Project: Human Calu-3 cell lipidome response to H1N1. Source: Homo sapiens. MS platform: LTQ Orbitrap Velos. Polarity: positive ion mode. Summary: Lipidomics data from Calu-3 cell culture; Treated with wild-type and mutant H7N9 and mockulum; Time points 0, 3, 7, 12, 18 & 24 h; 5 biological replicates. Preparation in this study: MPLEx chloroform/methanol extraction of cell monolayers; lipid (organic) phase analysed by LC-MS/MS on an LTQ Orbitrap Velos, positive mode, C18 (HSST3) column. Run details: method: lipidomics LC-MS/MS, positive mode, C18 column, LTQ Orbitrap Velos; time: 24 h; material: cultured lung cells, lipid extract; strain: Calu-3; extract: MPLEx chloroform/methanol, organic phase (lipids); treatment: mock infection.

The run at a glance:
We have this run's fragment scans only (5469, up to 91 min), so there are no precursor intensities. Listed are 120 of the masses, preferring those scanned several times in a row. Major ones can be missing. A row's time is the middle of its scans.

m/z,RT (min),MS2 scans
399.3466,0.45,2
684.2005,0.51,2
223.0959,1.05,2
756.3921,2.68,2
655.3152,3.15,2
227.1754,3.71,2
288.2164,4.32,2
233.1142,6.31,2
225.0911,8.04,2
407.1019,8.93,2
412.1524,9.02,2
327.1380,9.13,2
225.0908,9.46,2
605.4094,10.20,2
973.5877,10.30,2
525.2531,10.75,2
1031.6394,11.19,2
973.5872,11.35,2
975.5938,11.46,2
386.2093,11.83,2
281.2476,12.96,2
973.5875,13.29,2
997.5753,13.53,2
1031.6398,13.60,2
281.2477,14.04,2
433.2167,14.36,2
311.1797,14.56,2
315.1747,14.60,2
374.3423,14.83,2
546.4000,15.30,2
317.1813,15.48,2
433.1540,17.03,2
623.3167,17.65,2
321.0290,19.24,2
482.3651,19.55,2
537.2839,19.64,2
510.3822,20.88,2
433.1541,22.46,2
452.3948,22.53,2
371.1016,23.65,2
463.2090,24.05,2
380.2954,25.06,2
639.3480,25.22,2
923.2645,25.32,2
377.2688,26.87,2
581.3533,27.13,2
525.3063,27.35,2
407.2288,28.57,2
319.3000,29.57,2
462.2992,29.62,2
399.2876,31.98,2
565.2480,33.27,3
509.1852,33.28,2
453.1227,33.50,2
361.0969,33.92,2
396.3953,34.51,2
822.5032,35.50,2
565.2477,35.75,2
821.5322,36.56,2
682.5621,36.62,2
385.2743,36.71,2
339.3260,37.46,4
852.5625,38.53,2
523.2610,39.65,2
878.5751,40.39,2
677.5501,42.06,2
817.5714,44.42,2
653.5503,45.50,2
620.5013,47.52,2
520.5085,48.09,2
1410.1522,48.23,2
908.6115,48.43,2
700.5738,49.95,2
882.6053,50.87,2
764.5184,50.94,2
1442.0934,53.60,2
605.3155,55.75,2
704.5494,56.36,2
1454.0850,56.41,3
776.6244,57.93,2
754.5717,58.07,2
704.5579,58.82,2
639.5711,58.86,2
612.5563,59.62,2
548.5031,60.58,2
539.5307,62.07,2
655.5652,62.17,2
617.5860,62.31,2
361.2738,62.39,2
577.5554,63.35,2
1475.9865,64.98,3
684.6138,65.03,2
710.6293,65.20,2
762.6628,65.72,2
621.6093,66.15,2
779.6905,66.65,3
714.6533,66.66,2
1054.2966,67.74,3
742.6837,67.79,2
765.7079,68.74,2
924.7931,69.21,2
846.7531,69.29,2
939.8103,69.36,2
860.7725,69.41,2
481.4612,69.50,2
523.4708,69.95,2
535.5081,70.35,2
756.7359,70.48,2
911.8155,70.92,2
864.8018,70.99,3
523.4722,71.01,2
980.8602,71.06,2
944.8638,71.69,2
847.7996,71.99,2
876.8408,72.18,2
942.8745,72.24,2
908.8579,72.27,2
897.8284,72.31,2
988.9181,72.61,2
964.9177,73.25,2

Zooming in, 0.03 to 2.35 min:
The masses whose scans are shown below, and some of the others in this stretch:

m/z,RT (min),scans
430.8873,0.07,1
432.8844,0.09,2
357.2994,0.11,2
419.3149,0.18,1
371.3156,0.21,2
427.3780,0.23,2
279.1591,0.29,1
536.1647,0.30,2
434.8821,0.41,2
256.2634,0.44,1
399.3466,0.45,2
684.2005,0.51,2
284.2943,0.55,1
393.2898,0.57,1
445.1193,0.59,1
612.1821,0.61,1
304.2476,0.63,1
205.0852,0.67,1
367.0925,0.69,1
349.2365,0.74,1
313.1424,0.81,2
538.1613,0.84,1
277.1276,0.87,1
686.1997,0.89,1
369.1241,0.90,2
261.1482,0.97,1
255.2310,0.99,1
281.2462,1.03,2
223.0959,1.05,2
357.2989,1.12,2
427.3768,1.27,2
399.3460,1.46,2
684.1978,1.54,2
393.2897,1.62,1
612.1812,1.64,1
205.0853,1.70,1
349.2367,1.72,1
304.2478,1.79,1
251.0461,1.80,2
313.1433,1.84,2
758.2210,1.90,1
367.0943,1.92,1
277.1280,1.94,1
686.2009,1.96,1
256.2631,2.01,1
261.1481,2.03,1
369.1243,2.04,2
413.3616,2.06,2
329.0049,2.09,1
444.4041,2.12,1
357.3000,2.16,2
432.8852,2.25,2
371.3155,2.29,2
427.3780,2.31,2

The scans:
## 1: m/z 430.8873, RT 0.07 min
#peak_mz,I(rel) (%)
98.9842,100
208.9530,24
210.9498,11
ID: Reads as inorganic or metal-containing ion.

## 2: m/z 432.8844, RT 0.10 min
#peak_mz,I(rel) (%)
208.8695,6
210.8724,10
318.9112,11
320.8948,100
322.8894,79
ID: Reads as inorganic or metal-containing ion. This scan alone may not settle the call.

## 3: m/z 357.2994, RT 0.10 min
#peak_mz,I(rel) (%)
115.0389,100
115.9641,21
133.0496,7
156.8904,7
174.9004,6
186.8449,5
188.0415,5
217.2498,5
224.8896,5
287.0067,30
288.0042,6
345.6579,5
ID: C21H41O4+; most likely C21H40O4 as [M+H]+. No structure assigned. Likely class: Fatty Acyls.
Peaks: m/z 115.0389 C5H7O3+; m/z 133.0496 C5H9O4+

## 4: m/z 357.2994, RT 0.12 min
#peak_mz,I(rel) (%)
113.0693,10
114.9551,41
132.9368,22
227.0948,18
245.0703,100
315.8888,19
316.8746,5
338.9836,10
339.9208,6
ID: Composition C21H41O4+; not identified further. This scan alone may not settle the call. Some main peaks are unassigned, so the spectrum may be mixed.

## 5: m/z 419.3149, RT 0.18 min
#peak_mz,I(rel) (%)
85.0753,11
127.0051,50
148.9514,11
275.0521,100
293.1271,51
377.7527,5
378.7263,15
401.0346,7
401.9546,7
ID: Best ion formula, uncertain: C26H43O4+. This scan alone may not settle the call. Some main peaks are unassigned, so the spectrum may be mixed.

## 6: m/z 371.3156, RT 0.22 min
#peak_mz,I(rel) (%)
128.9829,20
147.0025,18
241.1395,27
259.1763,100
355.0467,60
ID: Best ion formula, uncertain: C22H43O4+. Some main peaks are unassigned, so the spectrum may be mixed.

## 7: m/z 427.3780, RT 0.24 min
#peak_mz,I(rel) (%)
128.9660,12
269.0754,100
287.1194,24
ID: Composition C26H51O4+; not identified further. This scan alone may not settle the call. Some main peaks are unassigned, so the spectrum may be mixed.

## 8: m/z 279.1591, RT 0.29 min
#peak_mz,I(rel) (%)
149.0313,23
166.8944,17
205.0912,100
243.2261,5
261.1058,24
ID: Composition C16H23O4+; not identified further. This scan alone may not settle the call. Some main peaks are unassigned, so the spectrum may be mixed.

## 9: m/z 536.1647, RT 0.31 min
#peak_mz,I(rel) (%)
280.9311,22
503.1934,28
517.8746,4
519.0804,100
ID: Reads as siloxane background ion. This scan alone may not settle the call.

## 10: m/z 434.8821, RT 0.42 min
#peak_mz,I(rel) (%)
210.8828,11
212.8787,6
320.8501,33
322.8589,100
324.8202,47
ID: Reads as inorganic or metal-containing ion.

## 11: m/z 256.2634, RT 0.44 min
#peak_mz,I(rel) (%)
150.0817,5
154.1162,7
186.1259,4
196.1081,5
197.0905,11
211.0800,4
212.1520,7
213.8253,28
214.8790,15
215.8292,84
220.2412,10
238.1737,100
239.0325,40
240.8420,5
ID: Best ion formula, uncertain: C16H34NO+. Some main peaks are unassigned, so the spectrum may be mixed.

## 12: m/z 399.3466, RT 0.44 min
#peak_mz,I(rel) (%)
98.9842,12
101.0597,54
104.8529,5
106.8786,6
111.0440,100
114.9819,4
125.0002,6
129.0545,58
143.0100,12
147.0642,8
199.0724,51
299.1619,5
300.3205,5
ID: C24H47O4+; most likely C24H46O4 as [M+H]+. No structure assigned. Likely class: Fatty Acyls.
Candidates for C24H46O4 [M+H]+, with the chance of each: bis(7-methyloctyl) hexanedioate, CC(C)CCCCCCOC(=O)CCCCC(=O)OCCCCCCC(C)C 0.13; bis(3,5,5-trimethylhexyl) hexanedioate, CC(CCOC(=O)CCCCC(=O)OCCC(C)CC(C)(C)C)CC(C)(C)C 0.05; dinonyl hexanedioate, CCCCCCCCCOC(=O)CCCCC(=O)OCCCCCCCCC 0.04; not listed 0.78
Peaks: m/z 101.0597 C5H9O2+; m/z 111.0440 C6H7O2+; m/z 129.0545 C6H9O3+; m/z 147.0642 C6H11O4+

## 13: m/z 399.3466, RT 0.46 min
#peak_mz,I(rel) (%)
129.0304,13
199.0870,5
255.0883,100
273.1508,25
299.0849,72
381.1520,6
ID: Composition C24H47O4+; not identified further. This scan alone may not settle the call. Some main peaks are unassigned, so the spectrum may be mixed.

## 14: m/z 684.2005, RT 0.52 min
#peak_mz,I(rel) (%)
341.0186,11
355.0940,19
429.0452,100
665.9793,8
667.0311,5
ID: Reads as siloxane background ion. This scan alone may not settle the call.

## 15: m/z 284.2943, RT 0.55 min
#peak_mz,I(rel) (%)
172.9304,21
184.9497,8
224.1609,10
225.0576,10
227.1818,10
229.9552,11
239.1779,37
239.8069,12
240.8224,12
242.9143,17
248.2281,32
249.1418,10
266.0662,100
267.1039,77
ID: Best ion formula, uncertain: C18H38NO+. Some main peaks are unassigned, so the spectrum may be mixed.

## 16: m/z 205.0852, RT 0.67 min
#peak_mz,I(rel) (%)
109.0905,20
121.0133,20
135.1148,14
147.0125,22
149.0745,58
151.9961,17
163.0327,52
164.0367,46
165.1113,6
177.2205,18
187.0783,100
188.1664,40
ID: Best ion formula, uncertain: C12H13O3+. This scan alone may not settle the call. Some main peaks are unassigned, so the spectrum may be mixed.

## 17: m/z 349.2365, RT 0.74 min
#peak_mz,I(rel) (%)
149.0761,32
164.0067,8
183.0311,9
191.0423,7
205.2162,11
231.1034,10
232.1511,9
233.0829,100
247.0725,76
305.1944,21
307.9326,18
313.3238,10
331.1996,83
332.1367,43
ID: Best ion formula, uncertain: C21H33O4+. This scan alone may not settle the call. Some main peaks are unassigned, so the spectrum may be mixed.

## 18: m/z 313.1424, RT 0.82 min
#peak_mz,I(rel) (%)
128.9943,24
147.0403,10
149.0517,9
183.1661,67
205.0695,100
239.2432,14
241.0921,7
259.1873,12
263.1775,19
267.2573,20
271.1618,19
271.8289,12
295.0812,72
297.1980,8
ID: Best ion formula, uncertain: C19H21O4+. This scan alone may not settle the call. Some main peaks are unassigned, so the spectrum may be mixed.

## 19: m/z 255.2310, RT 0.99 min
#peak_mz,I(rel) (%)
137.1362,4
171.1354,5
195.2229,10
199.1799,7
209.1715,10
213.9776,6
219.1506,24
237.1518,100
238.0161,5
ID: Best ion formula, uncertain: C16H31O2+. This scan alone may not settle the call. Some main peaks are unassigned, so the spectrum may be mixed.

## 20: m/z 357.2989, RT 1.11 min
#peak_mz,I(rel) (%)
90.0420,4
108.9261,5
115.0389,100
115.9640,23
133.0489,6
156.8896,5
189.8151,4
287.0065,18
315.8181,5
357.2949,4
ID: C21H41O4+; most likely C21H40O4 as [M+H]+. No structure assigned. Likely class: Fatty Acyls.
Peaks: m/z 115.0389 C5H7O3+; m/z 133.0489 C5H9O4+

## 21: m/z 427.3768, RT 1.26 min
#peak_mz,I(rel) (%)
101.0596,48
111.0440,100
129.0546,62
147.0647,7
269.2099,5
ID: C26H51O4+; most likely C26H50O4 as [M+H]+. No structure assigned. Likely class: Fatty Acyls.
Candidates for C26H50O4 [M+H]+, with the chance of each: bis(8-methylnonyl) hexanedioate, CC(C)CCCCCCCOC(=O)CCCCC(=O)OCCCCCCCC(C)C 0.21; didecyl hexanedioate, CCCCCCCCCCOC(=O)CCCCC(=O)OCCCCCCCCCC 0.08; bis(5-methyl-2-propan-2-ylhexyl) hexanedioate, CC(C)CCC(COC(=O)CCCCC(=O)OCC(CCC(C)C)C(C)C)C(C)C 0.03; not listed 0.68
Peaks: m/z 101.0596 C5H9O2+; m/z 111.0440 C6H7O2+; m/z 129.0546 C6H9O3+; m/z 147.0647 C6H11O4+; m/z 269.2099 C16H29O3+ (C10H22O lost)

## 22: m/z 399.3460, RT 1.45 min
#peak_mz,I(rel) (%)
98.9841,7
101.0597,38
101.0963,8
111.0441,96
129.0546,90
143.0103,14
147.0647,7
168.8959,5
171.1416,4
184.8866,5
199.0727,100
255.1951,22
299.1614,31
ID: Composition C24H47O4+; not identified further. Likely class: Fatty Acyls.
Peaks: m/z 101.0597 C5H9O2+; m/z 101.0963 C6H13O+; m/z 111.0441 C6H7O2+; m/z 129.0546 C6H9O3+; m/z 147.0647 C6H11O4+; m/z 255.1951 C15H27O3+ (C9H20O lost)

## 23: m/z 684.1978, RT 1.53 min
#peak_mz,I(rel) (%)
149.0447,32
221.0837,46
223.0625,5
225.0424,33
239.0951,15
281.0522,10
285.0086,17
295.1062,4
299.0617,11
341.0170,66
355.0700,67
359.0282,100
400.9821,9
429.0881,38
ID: Reads as siloxane background ion.

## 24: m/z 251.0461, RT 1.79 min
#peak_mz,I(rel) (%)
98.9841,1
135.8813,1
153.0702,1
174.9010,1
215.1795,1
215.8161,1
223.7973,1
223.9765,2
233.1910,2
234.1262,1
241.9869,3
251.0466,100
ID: Reads as inorganic or metal-containing ion.

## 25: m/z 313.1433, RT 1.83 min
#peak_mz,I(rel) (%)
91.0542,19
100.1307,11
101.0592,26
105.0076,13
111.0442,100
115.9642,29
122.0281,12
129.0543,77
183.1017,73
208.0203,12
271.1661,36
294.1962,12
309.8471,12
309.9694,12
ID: Best ion formula, uncertain: C19H21O4+.
Peaks: m/z 91.0542 C7H7+; m/z 101.0592 C5H9O2+; m/z 111.0442 C6H7O2+; m/z 129.0543 C6H9O3+ (C13H12O lost); m/z 183.1017 C10H15O3+ (C9H6O lost)

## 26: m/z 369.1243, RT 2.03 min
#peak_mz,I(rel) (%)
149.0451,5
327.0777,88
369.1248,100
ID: Tentatively 2-Isopropylphenyl diphenyl phosphate, CC(C)c1ccccc1OP(=O)(Oc1ccccc1)Oc1ccccc1 (C21H21O4P, [M+H]+). This scan alone may not settle the call.
Candidates for C21H21O4P [M+H]+, with the chance of each: 2-Isopropylphenyl diphenyl phosphate, CC(C)c1ccccc1OP(=O)(Oc1ccccc1)Oc1ccccc1 0.60; diphenyl (4-propan-2-ylphenyl) phosphate, CC(C)c1ccc(OP(=O)(Oc2ccccc2)Oc2ccccc2)cc1 0.03; not listed 0.37
Peaks: m/z 327.0777 C18H16O4P+ (C3H6 lost); m/z 369.1248 C21H22O4P+ precursor

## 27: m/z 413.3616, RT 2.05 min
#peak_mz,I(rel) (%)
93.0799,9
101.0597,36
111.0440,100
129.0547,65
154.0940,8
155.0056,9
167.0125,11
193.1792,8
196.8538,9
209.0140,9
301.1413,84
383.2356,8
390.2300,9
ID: C25H49O4+; most likely C25H48O4 as [M+H]+. No structure assigned. Likely class: Fatty Acyls.
Peaks: m/z 101.0597 C5H9O2+; m/z 111.0440 C6H7O2+; m/z 129.0547 C6H9O3+

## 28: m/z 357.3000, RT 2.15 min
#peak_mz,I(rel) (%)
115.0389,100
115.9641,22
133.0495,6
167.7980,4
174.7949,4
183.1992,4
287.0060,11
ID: Best ion formula, uncertain: C21H41O4+. Likely class: Fatty Acyls.
Peaks: m/z 115.0389 C5H7O3+; m/z 133.0495 C5H9O4+

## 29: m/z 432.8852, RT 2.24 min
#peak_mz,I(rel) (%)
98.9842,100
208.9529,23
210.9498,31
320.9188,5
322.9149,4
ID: Reads as inorganic or metal-containing ion.

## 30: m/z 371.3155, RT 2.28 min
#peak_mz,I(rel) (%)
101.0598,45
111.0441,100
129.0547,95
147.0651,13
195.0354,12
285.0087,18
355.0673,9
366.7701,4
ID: C22H43O4+; most likely C22H42O4 as [M+H]+. No structure assigned.
Peaks: m/z 101.0598 C5H9O2+; m/z 111.0441 C6H7O2+; m/z 129.0547 C6H9O3+; m/z 147.0651 C6H11O4+

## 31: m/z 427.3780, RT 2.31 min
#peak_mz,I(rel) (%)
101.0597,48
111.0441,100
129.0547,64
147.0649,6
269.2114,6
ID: C26H51O4+; most likely C26H50O4 as [M+H]+. No structure assigned. Likely class: Fatty Acyls.
Candidates for C26H50O4 [M+H]+, with the chance of each: bis(8-methylnonyl) hexanedioate, CC(C)CCCCCCCOC(=O)CCCCC(=O)OCCCCCCCC(C)C 0.21; didecyl hexanedioate, CCCCCCCCCCOC(=O)CCCCC(=O)OCCCCCCCCCC 0.08; bis(5-methyl-2-propan-2-ylhexyl) hexanedioate, CC(C)CCC(COC(=O)CCCCC(=O)OCC(CCC(C)C)C(C)C)C(C)C 0.03; not listed 0.68
Peaks: m/z 101.0597 C5H9O2+; m/z 111.0441 C6H7O2+; m/z 129.0547 C6H9O3+; m/z 147.0649 C6H11O4+; m/z 269.2114 C16H29O3+ (C10H22O lost)

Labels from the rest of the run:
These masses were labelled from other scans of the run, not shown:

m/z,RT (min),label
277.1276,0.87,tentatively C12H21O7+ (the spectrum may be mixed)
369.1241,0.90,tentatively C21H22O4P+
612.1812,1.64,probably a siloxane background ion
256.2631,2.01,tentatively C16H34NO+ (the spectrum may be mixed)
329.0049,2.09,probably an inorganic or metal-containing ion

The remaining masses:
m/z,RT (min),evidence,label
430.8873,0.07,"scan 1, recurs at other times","probably an inorganic or metal-containing ion (perhaps background, or a peak's tail)"
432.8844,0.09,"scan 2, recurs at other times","probably an inorganic or metal-containing ion (perhaps background, or a peak's tail)"
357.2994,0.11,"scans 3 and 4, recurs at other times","probably C21H40O4 [M+H]+ (perhaps background, or a peak's tail)"
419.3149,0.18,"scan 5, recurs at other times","tentatively C26H43O4+ (the spectrum may be mixed) (perhaps background, or a peak's tail)"
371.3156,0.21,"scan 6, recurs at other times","tentatively C22H43O4+ (the spectrum may be mixed) (perhaps background, or a peak's tail)"
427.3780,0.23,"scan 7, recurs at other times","probably C26H51O4+ (the spectrum may be mixed) (perhaps background, or a peak's tail)"
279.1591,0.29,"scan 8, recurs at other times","probably C16H23O4+ (the spectrum may be mixed) (perhaps background, or a peak's tail)"
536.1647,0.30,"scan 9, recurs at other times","probably a siloxane background ion (perhaps background, or a peak's tail)"
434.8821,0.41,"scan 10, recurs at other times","probably an inorganic or metal-containing ion (perhaps background, or a peak's tail)"
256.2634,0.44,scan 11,tentatively C16H34NO+ (the spectrum may be mixed)
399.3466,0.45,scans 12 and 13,probably C24H46O4 [M+H]+
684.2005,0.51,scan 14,probably a siloxane background ion
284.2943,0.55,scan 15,tentatively C18H38NO+ (the spectrum may be mixed)
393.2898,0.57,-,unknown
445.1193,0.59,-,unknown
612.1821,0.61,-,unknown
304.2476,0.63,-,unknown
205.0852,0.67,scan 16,tentatively C12H13O3+ (the spectrum may be mixed)
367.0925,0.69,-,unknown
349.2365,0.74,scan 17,tentatively C21H33O4+ (the spectrum may be mixed)
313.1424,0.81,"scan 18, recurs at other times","tentatively C19H21O4+ (the spectrum may be mixed) (perhaps background, or a peak's tail)"
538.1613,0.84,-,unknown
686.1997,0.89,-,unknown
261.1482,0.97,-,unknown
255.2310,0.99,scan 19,tentatively C16H31O2+ (the spectrum may be mixed)
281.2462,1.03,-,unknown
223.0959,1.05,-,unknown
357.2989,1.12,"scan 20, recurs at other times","probably C21H40O4 [M+H]+ (perhaps background, or a peak's tail)"
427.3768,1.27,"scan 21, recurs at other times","probably C26H50O4 [M+H]+ (perhaps background, or a peak's tail)"
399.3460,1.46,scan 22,C24H47O4+
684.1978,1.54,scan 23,probably a siloxane background ion
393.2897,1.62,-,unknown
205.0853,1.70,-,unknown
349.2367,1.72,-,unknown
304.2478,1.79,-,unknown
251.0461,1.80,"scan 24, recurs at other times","probably an inorganic or metal-containing ion (perhaps background, or a peak's tail)"
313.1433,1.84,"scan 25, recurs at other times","tentatively C19H21O4+ (perhaps background, or a peak's tail)"
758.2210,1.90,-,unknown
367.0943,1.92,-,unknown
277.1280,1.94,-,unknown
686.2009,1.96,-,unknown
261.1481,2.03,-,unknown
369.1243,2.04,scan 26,"tentatively 2-Isopropylphenyl diphenyl phosphate, C21H21O4P [M+H]+, usually a lab contaminant"
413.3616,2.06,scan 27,probably C25H48O4 [M+H]+
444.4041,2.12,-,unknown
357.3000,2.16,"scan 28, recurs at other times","tentatively C21H41O4+ (perhaps background, or a peak's tail)"
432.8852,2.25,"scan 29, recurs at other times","probably an inorganic or metal-containing ion (perhaps background, or a peak's tail)"
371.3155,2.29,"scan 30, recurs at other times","probably C22H42O4 [M+H]+ (perhaps background, or a peak's tail)"
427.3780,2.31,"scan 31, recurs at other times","probably C26H50O4 [M+H]+ (perhaps background, or a peak's tail)"